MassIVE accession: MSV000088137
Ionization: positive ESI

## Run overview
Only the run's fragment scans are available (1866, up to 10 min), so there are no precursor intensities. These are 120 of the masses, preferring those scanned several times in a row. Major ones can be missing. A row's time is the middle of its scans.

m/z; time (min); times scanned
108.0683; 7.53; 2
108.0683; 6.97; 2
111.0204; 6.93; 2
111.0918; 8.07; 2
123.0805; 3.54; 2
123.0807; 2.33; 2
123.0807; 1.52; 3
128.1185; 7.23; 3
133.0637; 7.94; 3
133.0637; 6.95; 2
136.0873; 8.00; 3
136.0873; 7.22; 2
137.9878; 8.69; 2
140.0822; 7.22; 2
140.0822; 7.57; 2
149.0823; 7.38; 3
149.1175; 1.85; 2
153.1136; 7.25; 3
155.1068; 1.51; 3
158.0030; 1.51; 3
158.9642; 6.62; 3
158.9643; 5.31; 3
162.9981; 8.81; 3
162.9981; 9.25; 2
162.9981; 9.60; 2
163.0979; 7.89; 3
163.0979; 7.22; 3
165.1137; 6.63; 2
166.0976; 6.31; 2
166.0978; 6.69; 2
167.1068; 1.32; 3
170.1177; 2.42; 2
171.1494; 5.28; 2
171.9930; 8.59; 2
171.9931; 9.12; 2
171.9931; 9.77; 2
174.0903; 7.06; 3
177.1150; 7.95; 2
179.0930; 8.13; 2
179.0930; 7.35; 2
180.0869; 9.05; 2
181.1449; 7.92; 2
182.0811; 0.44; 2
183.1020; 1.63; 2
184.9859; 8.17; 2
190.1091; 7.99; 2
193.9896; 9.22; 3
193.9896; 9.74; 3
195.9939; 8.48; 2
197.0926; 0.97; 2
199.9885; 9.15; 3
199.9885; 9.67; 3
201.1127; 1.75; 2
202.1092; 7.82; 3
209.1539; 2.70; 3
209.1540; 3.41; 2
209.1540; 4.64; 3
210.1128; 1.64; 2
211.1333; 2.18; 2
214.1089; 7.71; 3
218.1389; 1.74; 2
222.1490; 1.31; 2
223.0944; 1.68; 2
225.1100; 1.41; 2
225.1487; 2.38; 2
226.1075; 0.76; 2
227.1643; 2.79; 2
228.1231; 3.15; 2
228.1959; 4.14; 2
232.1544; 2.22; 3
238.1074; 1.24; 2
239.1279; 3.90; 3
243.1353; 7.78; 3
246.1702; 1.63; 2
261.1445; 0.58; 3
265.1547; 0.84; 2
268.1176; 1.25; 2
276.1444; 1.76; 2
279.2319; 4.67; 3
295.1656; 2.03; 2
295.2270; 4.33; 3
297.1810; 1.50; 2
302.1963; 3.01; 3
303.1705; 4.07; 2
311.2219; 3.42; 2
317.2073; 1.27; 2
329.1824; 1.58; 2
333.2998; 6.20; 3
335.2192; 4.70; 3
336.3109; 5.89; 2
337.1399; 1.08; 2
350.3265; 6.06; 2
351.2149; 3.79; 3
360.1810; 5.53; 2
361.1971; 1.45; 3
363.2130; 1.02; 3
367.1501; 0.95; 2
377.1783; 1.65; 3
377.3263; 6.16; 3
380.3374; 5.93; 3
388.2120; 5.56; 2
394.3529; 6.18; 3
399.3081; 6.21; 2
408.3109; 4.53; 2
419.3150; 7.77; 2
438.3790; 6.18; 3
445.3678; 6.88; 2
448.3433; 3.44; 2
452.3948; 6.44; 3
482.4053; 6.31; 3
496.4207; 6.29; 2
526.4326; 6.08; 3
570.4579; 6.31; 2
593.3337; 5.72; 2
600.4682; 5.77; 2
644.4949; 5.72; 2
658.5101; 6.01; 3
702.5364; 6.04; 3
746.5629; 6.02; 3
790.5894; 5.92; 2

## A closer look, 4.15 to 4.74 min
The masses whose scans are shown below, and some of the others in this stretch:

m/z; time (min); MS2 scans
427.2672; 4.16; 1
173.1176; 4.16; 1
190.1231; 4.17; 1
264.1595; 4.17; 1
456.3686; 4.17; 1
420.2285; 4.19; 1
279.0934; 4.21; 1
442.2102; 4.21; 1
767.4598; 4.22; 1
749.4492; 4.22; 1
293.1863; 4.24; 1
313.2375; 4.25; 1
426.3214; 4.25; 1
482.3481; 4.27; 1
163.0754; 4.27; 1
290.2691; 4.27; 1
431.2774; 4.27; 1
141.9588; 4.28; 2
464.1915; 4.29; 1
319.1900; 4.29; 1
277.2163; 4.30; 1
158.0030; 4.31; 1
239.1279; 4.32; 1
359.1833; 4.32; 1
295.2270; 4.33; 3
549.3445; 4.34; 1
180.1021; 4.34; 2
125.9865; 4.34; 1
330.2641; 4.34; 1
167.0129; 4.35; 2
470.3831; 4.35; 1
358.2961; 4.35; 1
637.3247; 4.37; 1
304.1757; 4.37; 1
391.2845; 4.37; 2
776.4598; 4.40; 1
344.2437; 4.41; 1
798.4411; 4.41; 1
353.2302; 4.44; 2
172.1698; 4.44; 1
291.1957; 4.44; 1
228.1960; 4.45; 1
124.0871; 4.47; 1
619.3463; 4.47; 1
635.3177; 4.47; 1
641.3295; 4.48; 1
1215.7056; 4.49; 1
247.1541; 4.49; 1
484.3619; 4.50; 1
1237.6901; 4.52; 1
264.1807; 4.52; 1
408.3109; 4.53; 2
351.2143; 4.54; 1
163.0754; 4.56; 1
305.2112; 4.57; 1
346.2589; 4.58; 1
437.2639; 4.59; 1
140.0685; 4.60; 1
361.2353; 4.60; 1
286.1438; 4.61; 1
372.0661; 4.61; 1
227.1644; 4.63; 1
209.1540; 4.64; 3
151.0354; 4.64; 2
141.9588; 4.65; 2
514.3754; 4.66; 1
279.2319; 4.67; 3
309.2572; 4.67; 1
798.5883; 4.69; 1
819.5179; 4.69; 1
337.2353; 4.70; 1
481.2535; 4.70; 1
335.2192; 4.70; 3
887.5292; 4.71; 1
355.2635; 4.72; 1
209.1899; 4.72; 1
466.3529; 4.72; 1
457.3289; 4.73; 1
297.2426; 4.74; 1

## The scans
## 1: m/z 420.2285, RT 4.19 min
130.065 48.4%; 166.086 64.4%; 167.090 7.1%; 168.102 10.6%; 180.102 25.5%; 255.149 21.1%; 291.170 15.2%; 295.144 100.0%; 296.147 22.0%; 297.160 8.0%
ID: Best ion formula, uncertain: C25H30N3O3+. (p = 0.61)

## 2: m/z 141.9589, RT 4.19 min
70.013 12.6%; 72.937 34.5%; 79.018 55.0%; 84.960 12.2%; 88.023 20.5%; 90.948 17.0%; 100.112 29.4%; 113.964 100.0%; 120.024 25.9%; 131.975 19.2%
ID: Probably not a sample metabolite as such: iron adduct ion, FeC3H4NO2+. (p = 0.97)

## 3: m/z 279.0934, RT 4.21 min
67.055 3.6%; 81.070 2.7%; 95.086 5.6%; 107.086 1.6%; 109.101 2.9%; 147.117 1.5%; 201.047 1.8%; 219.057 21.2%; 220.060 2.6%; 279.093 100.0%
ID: Ion formula C18H16OP+; adduct and structure open.

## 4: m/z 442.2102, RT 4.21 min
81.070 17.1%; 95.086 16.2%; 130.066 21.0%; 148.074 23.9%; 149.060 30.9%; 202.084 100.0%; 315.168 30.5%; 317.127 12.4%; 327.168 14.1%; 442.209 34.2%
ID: Best ion formula, uncertain: C18H36NO9S+. A better scan would help confirm this. (p = 0.88)

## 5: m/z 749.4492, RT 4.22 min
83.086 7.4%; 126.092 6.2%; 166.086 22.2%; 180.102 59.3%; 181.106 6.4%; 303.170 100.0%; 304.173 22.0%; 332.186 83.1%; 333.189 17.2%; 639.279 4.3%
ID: Small ions: 126.092 C7H12NO+, 83.086 C6H11+.

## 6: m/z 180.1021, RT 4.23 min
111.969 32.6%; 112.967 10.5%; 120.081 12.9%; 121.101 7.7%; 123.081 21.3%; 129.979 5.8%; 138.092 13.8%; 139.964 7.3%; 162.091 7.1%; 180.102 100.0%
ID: Precursor loses H2O to 162.091, C2H2O to 138.092, C2H4O2 to 120.081. Ion formula C10H14NO2+; adduct and structure open. (p = 1.00)

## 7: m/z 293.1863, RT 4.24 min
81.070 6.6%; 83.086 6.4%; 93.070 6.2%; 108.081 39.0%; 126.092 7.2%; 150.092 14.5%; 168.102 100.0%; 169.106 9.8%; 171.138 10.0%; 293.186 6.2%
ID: Ion formula C16H25N2O3+; adduct and structure open. A better scan would help confirm this. (p = 0.96)

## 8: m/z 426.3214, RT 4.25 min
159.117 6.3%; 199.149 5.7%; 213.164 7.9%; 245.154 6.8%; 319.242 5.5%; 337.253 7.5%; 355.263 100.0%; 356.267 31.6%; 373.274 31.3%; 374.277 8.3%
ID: Fragment formulas: 373.274 C24H37O3+, 355.263 C24H35O2+, 337.253 C24H33O+, 213.164 C16H21+. cholic acid, C24H40O5, [M+NH4]+, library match (level 2). SMILES CC(CCC(=O)O)C1CCC2C3C(O)CC4CC(O)CCC4(C)C3CC(O)C12C. Compound class: Lipids and lipid-like molecules > Steroids and steroid derivatives.

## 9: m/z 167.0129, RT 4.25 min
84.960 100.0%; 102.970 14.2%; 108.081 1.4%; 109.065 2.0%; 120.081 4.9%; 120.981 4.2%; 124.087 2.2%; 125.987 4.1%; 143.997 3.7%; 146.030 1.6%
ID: Reads as inorganic or metal-containing ion. (p = 0.80)

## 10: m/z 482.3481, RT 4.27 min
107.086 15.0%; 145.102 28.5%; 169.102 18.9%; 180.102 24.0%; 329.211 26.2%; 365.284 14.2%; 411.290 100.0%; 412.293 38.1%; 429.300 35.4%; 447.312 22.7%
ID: Fragments: 429.300 C27H41O4+, 411.290 C27H39O3+, 180.102 C10H14NO2+, 145.102 C11H13+. Ion formula C27H48NO6+; adduct and structure open. (p = 1.00) Class: Steroids and steroid derivatives.

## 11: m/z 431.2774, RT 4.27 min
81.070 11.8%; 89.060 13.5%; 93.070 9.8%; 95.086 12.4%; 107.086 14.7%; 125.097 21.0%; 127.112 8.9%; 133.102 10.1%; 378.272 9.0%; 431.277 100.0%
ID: Appears at about the same time as scan 8, and together they fit one molecule, C24H40O5, as [M+NH4]+ there and [M+Na]+ here. That would make the ion C24H40NaO5+.

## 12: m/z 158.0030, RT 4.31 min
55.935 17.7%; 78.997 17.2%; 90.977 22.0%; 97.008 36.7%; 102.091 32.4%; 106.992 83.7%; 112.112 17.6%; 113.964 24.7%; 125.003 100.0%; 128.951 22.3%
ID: Unassigned.

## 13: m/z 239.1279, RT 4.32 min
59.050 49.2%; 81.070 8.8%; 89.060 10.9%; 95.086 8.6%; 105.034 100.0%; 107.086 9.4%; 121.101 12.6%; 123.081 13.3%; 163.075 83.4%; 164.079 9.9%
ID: Ion C13H19O4+, likely [M+H]+ of C13H18O4; structure open. (p = 0.90).
Structure candidates for C13H18O4 [M+H]+, most likely first: 2-[2-(2-methoxyethoxy)ethoxy]-1-phenylethanone, COCCOCCOCC(=O)c1ccccc1 14%; 1-(2-hydroxypropoxy)propan-2-yl benzoate, CC(O)COCC(C)OC(=O)c1ccccc1 9%; other 77%

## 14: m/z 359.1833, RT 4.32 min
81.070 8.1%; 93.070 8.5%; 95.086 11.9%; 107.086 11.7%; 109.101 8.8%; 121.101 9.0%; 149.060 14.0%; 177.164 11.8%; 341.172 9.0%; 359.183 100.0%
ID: Precursor loses H2O to 341.172. Fragments: 149.060 C9H9O2+, 95.086 C7H11+. Best ion formula, uncertain: C19H28NaO5+. (p = 0.60)

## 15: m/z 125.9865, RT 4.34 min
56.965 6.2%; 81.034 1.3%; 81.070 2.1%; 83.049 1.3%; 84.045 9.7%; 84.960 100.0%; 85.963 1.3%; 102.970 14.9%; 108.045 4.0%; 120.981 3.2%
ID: Probably not a sample metabolite as such: calcium adduct ion, CaC3H4NO2+. (p = 0.65)

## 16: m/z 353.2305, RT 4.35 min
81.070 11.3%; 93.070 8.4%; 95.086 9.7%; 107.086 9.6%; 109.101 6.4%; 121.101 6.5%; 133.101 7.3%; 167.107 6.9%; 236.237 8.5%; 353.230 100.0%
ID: Best ion formula, uncertain: C18H34NaO5+. A better scan would help confirm this. (p = 0.86)

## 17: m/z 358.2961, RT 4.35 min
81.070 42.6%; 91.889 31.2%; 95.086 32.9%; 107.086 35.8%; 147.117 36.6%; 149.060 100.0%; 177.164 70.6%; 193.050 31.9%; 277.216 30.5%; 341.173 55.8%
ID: Best ion formula, uncertain: C20H40NO4+. A better scan would help confirm this. (p = 0.83)

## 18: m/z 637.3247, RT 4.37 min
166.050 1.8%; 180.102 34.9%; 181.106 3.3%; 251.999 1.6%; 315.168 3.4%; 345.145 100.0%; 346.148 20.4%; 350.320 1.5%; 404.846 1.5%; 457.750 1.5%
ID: Best ion formula, uncertain: C34H45N4O8+. (p = 0.64)

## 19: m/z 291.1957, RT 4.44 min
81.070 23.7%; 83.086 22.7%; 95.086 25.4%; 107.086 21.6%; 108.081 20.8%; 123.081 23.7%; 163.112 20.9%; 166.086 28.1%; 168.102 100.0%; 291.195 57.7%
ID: Fragment formulas: 163.112 C11H15O+, 123.081 C8H11O+, 107.086 C8H11+, 95.086 C7H11+, 83.086 C6H11+, 81.070 C6H9+. Ion formula C18H27O3+; adduct and structure open. (p = 1.00)

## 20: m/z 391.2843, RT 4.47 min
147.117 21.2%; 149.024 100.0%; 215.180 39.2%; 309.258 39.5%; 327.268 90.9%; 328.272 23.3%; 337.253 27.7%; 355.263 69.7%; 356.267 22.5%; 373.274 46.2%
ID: Precursor loses H2O to 373.274, 2 H2O to 355.263, 3 H2O to 337.253, CH2O2 + H2O to 327.268. [M+H]+ of C24H38O4; probably 12-Ketolithocholic acid, CC(CCC(=O)O)C1CCC2C3CCC4CC(O)CCC4(C)C3CC(=O)C12C or a near isomer. (p = 0.74). Class: Steroids and steroid derivatives.
Structure candidates for C24H38O4 [M+H]+, most likely first: 12-Ketolithocholic acid, CC(CCC(=O)O)C1CCC2C3CCC4CC(O)CCC4(C)C3CC(=O)C12C 28%; 3beta-Hydroxy-11-oxo-5beta-cholan-24-oic Acid, CC(CCC(=O)O)C1CCC2C3CCC4CC(O)CCC4(C)C3C(=O)CC12C 12%; 3alpha,7beta-Dihydroxy-5beta-chol-22-en-24-oic Acid, CC(C=CC(=O)O)C1CCC2C3C(O)CC4CC(O)CCC4(C)C3CCC12C 6%; 7beta-Hydroxy-12-oxo-5beta-cholan-24-oic Acid, CC(CCC(=O)O)C1CCC2C3C(O)CC4CCCCC4(C)C3CC(=O)C12C 5%; other 49%

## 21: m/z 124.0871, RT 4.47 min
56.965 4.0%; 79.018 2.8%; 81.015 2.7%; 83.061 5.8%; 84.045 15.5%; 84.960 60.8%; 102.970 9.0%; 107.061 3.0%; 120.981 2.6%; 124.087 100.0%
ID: Best ion formula, uncertain: C6H10N3+. This spectrum alone may not be enough to confirm it.

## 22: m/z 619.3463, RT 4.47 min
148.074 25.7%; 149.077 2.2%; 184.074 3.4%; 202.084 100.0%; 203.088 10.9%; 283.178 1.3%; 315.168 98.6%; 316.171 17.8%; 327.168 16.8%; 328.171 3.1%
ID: Likely Stercobilinogen, CCC1C(=O)NC(Cc2[nH]c(Cc3[nH]c(CC4NC(=O)C(C)C4CC)c(C)c3CCC(=O)O)c(CCC(=O)O)c2C)C1C (C33H48N4O6, [M+Na]+). (p = 0.77).
Structure candidates for C33H48N4O6 [M+Na]+, most likely first: Stercobilinogen, CCC1C(=O)NC(Cc2[nH]c(Cc3[nH]c(CC4NC(=O)C(C)C4CC)c(C)c3CCC(=O)O)c(CCC(=O)O)c2C)C1C 77%; other 23%

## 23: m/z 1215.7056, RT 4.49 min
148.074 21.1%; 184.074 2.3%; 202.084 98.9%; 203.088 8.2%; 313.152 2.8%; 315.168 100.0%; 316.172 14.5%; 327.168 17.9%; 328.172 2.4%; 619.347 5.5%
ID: Comes out with scan 22, and together they fit one molecule, C33H48N4O6, as [M+Na]+ there and [2M+Na]+ here. The ion is then C66H96N8NaO12+.

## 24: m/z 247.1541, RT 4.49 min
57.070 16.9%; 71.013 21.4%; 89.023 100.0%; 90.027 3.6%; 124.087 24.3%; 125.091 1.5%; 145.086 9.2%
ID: Fragments: 89.023 C3H5O3+, 71.013 C3H3O2+, 57.070 C4H9+. [M+H]+ of C12H22O5; best candidate, uncertain: dibutyl (s)-malate, CCCCOC(=O)CC(O)C(=O)OCCCC. (p = 0.67). Class: Hydroxy acids and derivatives.
Structure candidates for C12H22O5 [M+H]+, most likely first: dibutyl (s)-malate, CCCCOC(=O)CC(O)C(=O)OCCCC 67%; other 33%

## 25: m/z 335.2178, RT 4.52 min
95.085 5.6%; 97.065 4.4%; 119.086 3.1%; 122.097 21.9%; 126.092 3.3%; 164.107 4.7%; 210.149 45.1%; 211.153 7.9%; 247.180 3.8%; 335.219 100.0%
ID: Best ion formula, uncertain: C15H31N2O6+. This ion alone may not settle the call. (p = 0.60)

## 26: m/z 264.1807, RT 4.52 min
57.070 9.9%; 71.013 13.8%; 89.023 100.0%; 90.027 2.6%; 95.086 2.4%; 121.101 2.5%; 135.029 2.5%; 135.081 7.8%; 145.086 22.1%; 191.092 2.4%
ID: Comes out with scan 24, and the two masses fit one molecule, C12H22O5, as [M+H]+ there and [M+NH4]+ here. Assigned product ions: 145.086 C7H13O3+, 89.023 C3H5O3+. Likely dibutyl (s)-malate, CCCCOC(=O)CC(O)C(=O)OCCCC (C12H22O5, [M+NH4]+). (p = 0.72).
Structure candidates for C12H22O5 [M+NH4]+, most likely first: dibutyl (s)-malate, CCCCOC(=O)CC(O)C(=O)OCCCC 72%; other 28%

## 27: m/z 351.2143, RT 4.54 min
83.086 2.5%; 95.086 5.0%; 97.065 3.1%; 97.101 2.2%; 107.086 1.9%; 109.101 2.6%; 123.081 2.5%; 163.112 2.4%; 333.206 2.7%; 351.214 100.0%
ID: Ion C18H32NaO5+, likely [M+Na]+ of C18H32O5; structure open. A better scan would help confirm this. (p = 0.75)

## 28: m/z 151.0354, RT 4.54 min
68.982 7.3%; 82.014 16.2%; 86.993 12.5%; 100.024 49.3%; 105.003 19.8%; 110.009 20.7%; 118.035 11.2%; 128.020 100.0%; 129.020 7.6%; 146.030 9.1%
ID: Probably not a sample metabolite as such: magnesium adduct ion, MgC5H7N2O2+. (p = 0.79)

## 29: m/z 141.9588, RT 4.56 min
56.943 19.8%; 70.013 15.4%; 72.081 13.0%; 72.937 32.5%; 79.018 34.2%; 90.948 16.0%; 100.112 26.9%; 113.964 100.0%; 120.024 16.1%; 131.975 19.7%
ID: Probably not a sample metabolite as such: iron adduct ion, FeC3H4NO2+. (p = 0.97)

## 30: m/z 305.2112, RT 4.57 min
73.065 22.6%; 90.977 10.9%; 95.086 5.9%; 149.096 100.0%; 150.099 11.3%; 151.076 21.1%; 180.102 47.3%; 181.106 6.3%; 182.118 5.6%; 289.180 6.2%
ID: Ion C19H29O3+, likely [M+H]+ of C19H28O3; structure open. A better scan would help confirm this. (p = 0.89).
Structure candidates for C19H28O3 [M+H]+, most likely first: Cc1cc(C)c2c(c1C)OC(C)(CCCC(C)C(=O)O)CC2 (in silico) 14%; other 86%

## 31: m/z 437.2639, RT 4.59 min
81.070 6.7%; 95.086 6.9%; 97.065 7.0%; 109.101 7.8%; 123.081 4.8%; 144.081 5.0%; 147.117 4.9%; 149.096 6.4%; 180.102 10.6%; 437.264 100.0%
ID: Small ions: 149.096 C10H13O+, 109.101 C8H13+, 97.065 C6H9O+, 95.086 C7H11+, 81.070 C6H9+. Tentative formulas, best first: C23H37N2O6+, score 0.21.

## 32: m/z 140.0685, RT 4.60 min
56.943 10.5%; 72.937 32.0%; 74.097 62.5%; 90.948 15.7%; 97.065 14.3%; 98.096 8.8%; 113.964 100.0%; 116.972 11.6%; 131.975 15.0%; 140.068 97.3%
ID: Unknown.

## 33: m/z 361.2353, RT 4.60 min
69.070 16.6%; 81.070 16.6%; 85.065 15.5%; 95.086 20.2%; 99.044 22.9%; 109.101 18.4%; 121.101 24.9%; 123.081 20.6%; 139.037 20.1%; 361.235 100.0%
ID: Ion C20H34NaO4+, likely [M+Na]+ of C20H34O4; structure open. (p = 0.73).
Structure candidates for C20H34O4 [M+Na]+, most likely first: aphidicolin, CC1(CO)C(O)CCC2(C)C1CCC1CC3CC12CCC3(O)CO 10%; other 90%

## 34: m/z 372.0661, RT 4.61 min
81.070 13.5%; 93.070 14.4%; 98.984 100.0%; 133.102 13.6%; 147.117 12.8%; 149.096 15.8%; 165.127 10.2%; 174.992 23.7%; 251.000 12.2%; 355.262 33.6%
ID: Best ion formula, uncertain: C16H22Cl3NNaO+. (p = 0.57).
Structure candidates for C16H22Cl3NO [M+Na]+, most likely first: reticulidin B, CC12CC(C=CN=C(Cl)Cl)=CCC1C(C)(C)C(Cl)C(O)C2 38%; CC12C=C(C=CN=C(Cl)Cl)CCC1C(C)(C)C(Cl)C(O)C2 4%; other 58%

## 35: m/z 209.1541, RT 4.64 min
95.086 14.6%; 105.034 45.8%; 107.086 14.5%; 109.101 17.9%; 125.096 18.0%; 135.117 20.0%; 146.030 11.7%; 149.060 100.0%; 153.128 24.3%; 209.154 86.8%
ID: Assigned ions: 153.128 C10H17O+, 135.117 C10H15+, 105.034 C7H5O+. Best ion formula, uncertain: C13H21O2+. (p = 0.67)

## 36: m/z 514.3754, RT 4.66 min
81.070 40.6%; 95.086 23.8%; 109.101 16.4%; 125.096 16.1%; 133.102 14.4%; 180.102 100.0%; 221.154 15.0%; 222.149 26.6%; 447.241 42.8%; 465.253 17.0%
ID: Small ions: 133.102 C10H13+, 125.096 C8H13O+, 109.101 C8H13+, 95.086 C7H11+, 81.070 C6H9+.

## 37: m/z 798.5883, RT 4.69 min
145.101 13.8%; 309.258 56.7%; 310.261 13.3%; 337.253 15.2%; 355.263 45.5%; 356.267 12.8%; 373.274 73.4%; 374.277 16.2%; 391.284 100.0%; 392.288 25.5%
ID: [2M+NH4]+ of C24H38O4; probably 12-Ketolithocholic acid, CC(CCC(=O)O)C1CCC2C3CCC4CC(O)CCC4(C)C3CC(=O)C12C or a near isomer. (p = 0.78) Class: Steroids and steroid derivatives. This ion alone may not settle the call.

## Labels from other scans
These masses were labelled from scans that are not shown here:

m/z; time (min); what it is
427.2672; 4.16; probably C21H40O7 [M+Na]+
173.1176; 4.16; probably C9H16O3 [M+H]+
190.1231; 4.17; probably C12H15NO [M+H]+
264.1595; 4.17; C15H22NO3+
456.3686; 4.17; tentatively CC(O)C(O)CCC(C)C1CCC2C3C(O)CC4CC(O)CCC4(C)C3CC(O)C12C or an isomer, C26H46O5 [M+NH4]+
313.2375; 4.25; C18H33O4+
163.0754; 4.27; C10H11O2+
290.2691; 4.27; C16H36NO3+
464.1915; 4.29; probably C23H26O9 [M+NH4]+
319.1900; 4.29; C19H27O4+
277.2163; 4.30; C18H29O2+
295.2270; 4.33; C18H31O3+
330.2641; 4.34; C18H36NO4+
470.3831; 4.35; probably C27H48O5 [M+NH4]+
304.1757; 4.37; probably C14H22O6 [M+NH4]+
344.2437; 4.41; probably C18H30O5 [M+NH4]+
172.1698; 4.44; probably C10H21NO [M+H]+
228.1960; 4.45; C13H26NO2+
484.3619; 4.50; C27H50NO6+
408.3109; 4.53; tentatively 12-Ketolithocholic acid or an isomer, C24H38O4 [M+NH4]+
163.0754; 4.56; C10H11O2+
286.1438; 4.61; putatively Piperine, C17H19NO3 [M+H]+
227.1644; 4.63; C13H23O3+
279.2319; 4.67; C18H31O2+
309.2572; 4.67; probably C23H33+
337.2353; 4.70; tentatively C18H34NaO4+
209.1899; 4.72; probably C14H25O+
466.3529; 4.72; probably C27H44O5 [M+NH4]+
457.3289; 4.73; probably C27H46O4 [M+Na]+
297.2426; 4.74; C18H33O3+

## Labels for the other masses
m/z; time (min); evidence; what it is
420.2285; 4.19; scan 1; tentatively C25H30N3O3+
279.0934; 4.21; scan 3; probably C18H16OP+
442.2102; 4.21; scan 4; tentatively C18H36NO9S+
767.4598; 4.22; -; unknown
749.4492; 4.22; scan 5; unknown
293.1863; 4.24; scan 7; probably C16H25N2O3+
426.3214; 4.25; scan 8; putatively cholic acid, C24H40O5 [M+NH4]+
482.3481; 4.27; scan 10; C27H48NO6+
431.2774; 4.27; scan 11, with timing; probably [M+Na]+ of the molecule that gives 426.3214 (putatively cholic acid)
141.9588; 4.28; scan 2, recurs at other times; probably an iron adduct ion (perhaps background, or a peak's tail)
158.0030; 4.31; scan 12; unknown
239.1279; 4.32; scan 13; probably C13H18O4 [M+H]+
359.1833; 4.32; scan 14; tentatively C19H28NaO5+
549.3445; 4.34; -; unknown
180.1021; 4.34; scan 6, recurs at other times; C10H14NO2+ (perhaps background, or a peak's tail)
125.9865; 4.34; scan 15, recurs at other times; probably a calcium adduct ion (perhaps background, or a peak's tail)
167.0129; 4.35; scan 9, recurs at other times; probably an inorganic or metal-containing ion (perhaps background, or a peak's tail)
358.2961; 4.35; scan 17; tentatively C20H40NO4+
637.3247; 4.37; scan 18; tentatively C34H45N4O8+
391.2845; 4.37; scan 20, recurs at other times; likely 12-Ketolithocholic acid or an isomer, C24H38O4 [M+H]+ (perhaps background, or a peak's tail)
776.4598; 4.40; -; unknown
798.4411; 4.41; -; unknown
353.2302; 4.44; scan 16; tentatively C18H34NaO5+
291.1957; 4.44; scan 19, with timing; probably [M+H-2H2O]+ of the molecule that gives 344.2437 (C18H30O5)
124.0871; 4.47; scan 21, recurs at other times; tentatively C6H10N3+ (perhaps background, or a peak's tail)
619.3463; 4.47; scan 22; likely Stercobilinogen, C33H48N4O6 [M+Na]+
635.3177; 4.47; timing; probably [M+K]+ of the molecule that gives 619.3463 (likely Stercobilinogen)
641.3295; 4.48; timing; probably [M+2Na-H]+ of the molecule that gives 619.3463 (likely Stercobilinogen)
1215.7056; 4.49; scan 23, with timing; probably [2M+Na]+ of the molecule that gives 619.3463 (likely Stercobilinogen)
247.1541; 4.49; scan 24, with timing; probably [M+H]+ of the molecule that gives 264.1807 (likely dibutyl (s)-malate), usually a lab contaminant
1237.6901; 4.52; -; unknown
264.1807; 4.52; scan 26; likely dibutyl (s)-malate, C12H22O5 [M+NH4]+, usually a lab contaminant
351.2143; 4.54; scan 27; probably C18H32O5 [M+Na]+
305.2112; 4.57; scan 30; probably C19H28O3 [M+H]+
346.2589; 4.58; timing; probably [M+NH4]+ of the molecule that gives 351.2143 (C18H32O5)
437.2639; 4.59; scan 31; unknown
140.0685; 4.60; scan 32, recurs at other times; unknown (perhaps background, or a peak's tail)
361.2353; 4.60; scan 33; probably C20H34O4 [M+Na]+
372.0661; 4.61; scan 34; tentatively C16H22Cl3NNaO+
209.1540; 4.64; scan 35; tentatively C13H21O2+
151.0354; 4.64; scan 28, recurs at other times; probably a magnesium adduct ion (perhaps background, or a peak's tail)
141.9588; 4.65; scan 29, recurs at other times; probably an iron adduct ion (perhaps background, or a peak's tail)
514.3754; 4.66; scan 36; unknown
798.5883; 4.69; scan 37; likely 12-Ketolithocholic acid or an isomer, C24H38O4 [2M+NH4]+
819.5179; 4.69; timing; probably [2M+K]+ of the molecule that gives 798.5883 (likely 12-Ketolithocholic acid or an isomer)
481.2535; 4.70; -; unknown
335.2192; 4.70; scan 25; tentatively C15H31N2O6+
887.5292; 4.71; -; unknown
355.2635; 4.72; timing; probably [M+H-2H2O]+ of the molecule that gives 798.5883 (likely 12-Ketolithocholic acid or an isomer)

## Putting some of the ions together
- At 4.25 min, 2 masses probably come from one molecule, putatively cholic acid (C24H40O5): 426.3214 [M+NH4]+ and 431.2774 [M+Na]+.
- At 4.41 min, 2 masses probably come from one molecule, C18H30O5: 344.2437 [M+NH4]+ and 291.1957 [M+H-2H2O]+.
- At 4.47 min, 4 masses probably come from one molecule, likely Stercobilinogen (C33H48N4O6): 619.3463 [M+Na]+, 635.3177 [M+K]+, 641.3295 [M+2Na-H]+ and 1215.7056 [2M+Na]+.
- At 4.52 min, 2 masses probably come from one molecule, likely dibutyl (s)-malate (C12H22O5), usually a lab contaminant: 264.1807 [M+NH4]+ and 247.1541 [M+H]+.
- At 4.54 min, 2 masses probably come from one molecule, C18H32O5: 351.2143 [M+Na]+ and 346.2589 [M+NH4]+.
- At 4.69 min, 3 masses probably come from one molecule, likely 12-Ketolithocholic acid or an isomer (C24H38O4): 798.5883 [2M+NH4]+, 355.2635 [M+H-2H2O]+ and 819.5179 [2M+K]+.